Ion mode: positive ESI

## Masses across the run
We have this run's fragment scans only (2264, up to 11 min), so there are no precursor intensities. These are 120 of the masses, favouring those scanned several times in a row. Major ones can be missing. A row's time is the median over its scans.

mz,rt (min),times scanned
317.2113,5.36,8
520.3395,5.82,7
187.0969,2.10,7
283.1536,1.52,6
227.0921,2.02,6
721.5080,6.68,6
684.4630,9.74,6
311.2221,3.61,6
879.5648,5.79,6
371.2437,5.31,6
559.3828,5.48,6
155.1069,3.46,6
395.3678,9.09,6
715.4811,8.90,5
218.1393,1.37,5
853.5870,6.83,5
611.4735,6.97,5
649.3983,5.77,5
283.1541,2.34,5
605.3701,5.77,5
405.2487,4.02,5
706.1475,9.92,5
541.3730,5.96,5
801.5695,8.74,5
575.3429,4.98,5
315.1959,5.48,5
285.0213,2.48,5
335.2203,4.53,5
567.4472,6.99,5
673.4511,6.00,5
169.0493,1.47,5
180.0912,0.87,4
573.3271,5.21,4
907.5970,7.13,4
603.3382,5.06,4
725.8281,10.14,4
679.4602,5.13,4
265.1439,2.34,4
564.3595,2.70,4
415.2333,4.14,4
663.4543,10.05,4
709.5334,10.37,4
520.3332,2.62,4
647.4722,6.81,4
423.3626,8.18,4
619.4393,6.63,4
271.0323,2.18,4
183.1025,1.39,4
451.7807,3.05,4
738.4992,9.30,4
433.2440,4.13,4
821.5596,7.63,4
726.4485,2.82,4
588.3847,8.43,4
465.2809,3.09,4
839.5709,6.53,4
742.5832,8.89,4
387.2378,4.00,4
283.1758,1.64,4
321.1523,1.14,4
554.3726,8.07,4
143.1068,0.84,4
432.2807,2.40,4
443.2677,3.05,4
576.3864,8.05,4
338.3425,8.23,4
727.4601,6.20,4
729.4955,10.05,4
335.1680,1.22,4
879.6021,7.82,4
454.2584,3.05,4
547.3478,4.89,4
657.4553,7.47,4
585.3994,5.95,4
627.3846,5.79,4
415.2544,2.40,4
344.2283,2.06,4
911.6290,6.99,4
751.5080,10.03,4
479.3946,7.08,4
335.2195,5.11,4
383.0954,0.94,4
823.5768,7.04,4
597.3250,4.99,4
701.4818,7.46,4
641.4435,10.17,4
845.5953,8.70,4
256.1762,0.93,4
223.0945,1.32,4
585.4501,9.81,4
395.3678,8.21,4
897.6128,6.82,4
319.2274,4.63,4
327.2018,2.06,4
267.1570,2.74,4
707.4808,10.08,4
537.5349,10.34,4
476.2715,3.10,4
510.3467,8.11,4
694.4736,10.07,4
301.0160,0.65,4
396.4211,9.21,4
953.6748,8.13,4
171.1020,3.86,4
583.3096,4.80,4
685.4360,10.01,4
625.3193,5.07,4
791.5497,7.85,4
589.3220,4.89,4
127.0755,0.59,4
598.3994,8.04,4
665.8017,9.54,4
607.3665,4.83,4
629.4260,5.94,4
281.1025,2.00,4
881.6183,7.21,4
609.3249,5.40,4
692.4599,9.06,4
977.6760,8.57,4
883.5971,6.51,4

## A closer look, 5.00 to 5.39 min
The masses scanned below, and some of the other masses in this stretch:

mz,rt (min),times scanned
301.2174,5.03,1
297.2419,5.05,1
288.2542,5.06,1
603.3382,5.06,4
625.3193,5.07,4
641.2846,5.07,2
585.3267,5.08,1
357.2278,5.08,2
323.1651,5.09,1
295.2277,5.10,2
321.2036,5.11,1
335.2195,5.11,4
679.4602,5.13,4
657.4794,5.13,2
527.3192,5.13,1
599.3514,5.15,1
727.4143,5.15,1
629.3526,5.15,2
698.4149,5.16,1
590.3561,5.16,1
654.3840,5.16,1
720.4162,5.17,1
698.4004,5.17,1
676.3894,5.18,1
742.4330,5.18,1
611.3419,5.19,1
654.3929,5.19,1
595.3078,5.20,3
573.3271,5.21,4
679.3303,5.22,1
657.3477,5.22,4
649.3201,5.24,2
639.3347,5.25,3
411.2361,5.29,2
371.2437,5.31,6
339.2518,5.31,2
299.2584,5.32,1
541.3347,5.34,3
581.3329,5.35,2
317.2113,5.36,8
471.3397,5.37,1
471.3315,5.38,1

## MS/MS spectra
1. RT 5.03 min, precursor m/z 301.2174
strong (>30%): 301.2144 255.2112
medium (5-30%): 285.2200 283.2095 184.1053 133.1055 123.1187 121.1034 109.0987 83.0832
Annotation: Neutral losses: CH2O2 to 255.2112.

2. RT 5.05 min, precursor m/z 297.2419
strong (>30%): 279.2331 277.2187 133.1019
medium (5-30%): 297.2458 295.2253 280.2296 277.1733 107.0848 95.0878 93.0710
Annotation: Ion formula probably C18H33O3+.

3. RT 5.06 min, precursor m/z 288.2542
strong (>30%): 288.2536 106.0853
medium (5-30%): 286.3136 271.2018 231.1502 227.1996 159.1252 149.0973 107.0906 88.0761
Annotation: Ion formula probably C16H34NO3+.

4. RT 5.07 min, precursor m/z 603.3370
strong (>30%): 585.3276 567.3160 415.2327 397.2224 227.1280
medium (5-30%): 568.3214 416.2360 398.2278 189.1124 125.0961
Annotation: Ion formula probably C30H51O12+.
Peak assignments: m/z 125.0961 C8H13O+; m/z 189.1124 C9H17O4+; m/z 227.1280 C12H19O4+; m/z 397.2224 C21H33O7+; m/z 415.2327 C21H35O8+; m/z 567.3160 C30H47O10+ (loss of 2 H2O); m/z 585.3276 C30H49O11+ (loss of H2O)

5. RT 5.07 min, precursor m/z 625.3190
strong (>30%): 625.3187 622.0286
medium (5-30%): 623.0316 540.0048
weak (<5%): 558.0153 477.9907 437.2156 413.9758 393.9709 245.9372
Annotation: Ion formula probably C30H50NaO12+. Another ion of the same compound would help confirm this. Some main peaks are unassigned, so the spectrum may be mixed.

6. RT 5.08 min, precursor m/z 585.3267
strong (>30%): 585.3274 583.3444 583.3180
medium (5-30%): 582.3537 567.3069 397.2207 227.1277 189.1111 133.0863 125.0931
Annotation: Ion formula probably C30H49O11+. Another ion of the same compound would help confirm this.

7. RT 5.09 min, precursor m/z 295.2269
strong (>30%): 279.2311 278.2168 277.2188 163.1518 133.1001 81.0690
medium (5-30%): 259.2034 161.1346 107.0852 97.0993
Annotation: Fragments with one fitting formula: 107.0852 C8H11+.

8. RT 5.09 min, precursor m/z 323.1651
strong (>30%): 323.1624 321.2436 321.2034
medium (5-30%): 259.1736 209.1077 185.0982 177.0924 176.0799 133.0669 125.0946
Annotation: Ion formula probably C21H23O3+. This scan alone may not settle the call. Some main peaks are unassigned, so the spectrum may be mixed.

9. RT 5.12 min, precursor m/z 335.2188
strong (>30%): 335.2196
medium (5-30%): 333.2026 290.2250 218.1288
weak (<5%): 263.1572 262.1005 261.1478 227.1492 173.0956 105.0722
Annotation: Ion formula probably C18H32NaO4+. This scan alone may not settle the call.

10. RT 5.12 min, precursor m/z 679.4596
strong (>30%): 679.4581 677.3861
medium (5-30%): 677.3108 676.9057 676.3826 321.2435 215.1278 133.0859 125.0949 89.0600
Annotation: Ion formula probably C33H68NaO12+. Another ion of the same compound would help confirm this.

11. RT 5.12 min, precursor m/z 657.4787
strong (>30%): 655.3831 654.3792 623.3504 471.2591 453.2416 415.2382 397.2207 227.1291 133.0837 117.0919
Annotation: Ion formula probably C33H69O12+. This scan alone may not settle the call.

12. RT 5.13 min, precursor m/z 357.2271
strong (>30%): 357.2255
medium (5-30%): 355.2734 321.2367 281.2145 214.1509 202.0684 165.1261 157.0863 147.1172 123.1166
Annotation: Ion formula probably C19H33O6+. This scan alone may not settle the call.

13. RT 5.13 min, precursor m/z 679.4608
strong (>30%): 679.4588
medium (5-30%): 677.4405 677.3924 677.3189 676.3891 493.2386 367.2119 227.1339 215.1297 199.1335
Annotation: Ion formula probably C33H68NaO12+. Another ion of the same compound would help confirm this.

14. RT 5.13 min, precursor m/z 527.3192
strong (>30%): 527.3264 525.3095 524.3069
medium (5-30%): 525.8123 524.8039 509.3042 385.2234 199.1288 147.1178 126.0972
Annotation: No annotation.

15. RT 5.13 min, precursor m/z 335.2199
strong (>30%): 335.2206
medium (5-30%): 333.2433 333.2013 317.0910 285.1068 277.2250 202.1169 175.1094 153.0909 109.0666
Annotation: Ion formula probably C18H32NaO4+. This scan alone may not settle the call.

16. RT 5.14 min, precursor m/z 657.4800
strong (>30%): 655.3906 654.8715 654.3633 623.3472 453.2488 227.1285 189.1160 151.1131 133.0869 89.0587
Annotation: Ion formula probably C33H69O12+. This scan alone may not settle the call.

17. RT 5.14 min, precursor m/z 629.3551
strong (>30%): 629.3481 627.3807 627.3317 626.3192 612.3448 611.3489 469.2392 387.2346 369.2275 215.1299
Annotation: No annotation.

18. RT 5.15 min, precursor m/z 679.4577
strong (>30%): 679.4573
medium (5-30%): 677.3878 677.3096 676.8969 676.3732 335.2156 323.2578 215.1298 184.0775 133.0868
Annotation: Ion formula probably C33H68NaO12+. Another ion of the same compound would help confirm this.

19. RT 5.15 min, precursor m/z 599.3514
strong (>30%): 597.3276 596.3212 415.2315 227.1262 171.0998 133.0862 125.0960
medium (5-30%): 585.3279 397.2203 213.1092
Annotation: Fragments with one fitting formula: 125.0960 C8H13O+.

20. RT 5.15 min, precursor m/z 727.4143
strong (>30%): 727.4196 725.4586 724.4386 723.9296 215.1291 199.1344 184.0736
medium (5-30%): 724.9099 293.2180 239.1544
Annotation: Unassigned.

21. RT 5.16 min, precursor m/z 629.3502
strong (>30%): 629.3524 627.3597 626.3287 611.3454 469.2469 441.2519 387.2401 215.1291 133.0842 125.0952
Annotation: Unassigned.

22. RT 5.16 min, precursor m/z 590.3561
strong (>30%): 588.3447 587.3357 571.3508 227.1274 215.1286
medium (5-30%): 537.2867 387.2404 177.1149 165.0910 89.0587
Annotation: Not annotated.

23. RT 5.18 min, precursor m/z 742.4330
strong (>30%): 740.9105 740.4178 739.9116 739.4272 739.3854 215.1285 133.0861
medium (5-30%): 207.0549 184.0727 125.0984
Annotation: Unknown.

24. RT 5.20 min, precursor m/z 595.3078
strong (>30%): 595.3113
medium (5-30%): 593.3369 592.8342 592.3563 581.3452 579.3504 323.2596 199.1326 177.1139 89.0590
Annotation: Not annotated.

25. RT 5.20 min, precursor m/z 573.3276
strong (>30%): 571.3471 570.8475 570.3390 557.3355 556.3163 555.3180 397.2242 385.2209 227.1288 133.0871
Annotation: Ion formula probably C30H45N4O7+. This scan alone may not settle the call. Estimated probability 0.74.
Peak assignments: m/z 397.2242 C22H29N4O3+; m/z 555.3180 C30H43N4O6+ (loss of H2O)

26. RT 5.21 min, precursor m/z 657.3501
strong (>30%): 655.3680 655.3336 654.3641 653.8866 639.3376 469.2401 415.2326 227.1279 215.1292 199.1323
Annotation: Neutral losses: H2O to 639.3376.

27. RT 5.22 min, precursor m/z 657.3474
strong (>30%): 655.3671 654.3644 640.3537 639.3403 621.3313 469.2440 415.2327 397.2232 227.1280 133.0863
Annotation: Not annotated.

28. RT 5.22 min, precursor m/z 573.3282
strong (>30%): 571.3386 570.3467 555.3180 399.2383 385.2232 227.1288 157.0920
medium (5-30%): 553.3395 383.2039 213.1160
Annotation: Ion formula probably C30H45N4O7+. This scan alone may not settle the call. Estimated probability 0.74.
Peak assignments: m/z 383.2039 C18H29N3O6+•; m/z 555.3180 C30H43N4O6+ (loss of H2O)

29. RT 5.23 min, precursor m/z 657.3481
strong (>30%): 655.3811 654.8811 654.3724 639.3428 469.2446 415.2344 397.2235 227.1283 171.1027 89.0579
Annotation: Ion formula probably C33H53O13+.

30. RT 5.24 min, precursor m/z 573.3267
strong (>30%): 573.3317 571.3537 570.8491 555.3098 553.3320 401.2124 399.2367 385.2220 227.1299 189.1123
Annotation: Ion formula probably C30H45N4O7+. This scan alone may not settle the call. Estimated probability 0.73.
Peak assignments: m/z 189.1123 C9H17O4+; m/z 227.1299 C13H15N4+; m/z 385.2220 C20H33O7+; m/z 401.2124 C27H29O3+; m/z 573.3317 C30H45N4O7+ (precursor)

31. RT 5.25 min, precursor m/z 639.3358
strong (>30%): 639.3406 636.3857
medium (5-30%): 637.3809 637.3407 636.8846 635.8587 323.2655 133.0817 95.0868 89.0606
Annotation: Unassigned.

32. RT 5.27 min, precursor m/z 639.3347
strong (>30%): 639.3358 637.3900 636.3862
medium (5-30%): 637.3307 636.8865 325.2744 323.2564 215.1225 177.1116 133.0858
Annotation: Ion formula probably C31H52NaO12+. This scan alone may not settle the call.

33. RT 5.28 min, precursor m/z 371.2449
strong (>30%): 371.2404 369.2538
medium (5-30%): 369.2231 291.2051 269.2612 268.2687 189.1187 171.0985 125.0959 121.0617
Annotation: Fragments with one fitting formula: 125.0959 C8H13O+.

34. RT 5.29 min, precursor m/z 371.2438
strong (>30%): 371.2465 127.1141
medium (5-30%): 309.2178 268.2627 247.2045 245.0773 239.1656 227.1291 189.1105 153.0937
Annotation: No annotation.

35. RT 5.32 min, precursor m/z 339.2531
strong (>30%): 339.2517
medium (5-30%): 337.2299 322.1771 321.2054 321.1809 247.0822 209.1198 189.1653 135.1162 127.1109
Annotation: Ion formula probably C20H35O4+.

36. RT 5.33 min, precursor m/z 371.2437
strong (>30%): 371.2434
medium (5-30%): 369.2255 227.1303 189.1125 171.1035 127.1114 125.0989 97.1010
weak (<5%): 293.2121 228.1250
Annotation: Ion formula probably C20H35O6+.

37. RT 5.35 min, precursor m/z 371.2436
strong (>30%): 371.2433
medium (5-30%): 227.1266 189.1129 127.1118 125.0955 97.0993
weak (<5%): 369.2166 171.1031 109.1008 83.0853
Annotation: Ion formula probably C20H35O6+. This scan alone may not settle the call. Estimated probability 0.81.
Peak assignments: m/z 83.0853 C6H11+; m/z 109.1008 C8H13+; m/z 125.0955 C8H13O+; m/z 127.1118 C8H15O+; m/z 189.1129 C9H17O4+; m/z 371.2433 C20H35O6+ (precursor)

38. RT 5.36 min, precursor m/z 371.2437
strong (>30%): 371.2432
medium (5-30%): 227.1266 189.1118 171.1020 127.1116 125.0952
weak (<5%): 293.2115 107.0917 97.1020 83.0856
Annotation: Ion formula probably C20H35O6+. This scan alone may not settle the call. Estimated probability 0.81.
Peak assignments: m/z 83.0856 C6H11+; m/z 97.1020 C7H13+; m/z 127.1116 C8H15O+; m/z 171.1020 C9H15O3+; m/z 189.1118 C9H17O4+; m/z 293.2115 C18H29O3+ (loss of C2H6O3); m/z 371.2432 C20H35O6+ (precursor)

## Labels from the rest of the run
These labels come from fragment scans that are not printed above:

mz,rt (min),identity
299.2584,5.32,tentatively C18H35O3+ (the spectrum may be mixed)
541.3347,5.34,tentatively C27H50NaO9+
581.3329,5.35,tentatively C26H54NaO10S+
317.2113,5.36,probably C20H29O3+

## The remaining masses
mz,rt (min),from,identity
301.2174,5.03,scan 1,not assigned
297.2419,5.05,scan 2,tentatively C18H33O3+
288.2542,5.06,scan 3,tentatively C16H34NO3+
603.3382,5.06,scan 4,tentatively C30H51O12+
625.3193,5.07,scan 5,tentatively C30H50NaO12+ (the spectrum may be mixed)
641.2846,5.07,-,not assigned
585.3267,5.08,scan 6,tentatively C30H49O11+
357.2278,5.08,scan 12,tentatively C19H33O6+
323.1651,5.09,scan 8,tentatively C21H23O3+ (the spectrum may be mixed)
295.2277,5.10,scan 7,not assigned
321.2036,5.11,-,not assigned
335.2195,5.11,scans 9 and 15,tentatively C18H32NaO4+
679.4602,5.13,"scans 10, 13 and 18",tentatively C33H68NaO12+
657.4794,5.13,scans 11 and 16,tentatively C33H69O12+
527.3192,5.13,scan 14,not assigned
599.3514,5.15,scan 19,not assigned
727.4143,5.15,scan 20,not assigned
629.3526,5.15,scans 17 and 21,not assigned
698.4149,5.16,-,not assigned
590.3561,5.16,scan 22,not assigned
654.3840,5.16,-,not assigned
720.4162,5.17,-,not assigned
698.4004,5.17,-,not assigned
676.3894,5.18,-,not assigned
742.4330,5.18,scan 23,not assigned
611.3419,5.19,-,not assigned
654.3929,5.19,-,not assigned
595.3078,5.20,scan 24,not assigned
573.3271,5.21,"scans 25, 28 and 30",tentatively C30H45N4O7+
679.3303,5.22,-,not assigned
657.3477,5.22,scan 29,tentatively C33H53O13+
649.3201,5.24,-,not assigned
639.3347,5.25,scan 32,tentatively C31H52NaO12+
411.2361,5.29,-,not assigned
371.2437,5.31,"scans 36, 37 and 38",tentatively C20H35O6+
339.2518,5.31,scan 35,tentatively C20H35O4+
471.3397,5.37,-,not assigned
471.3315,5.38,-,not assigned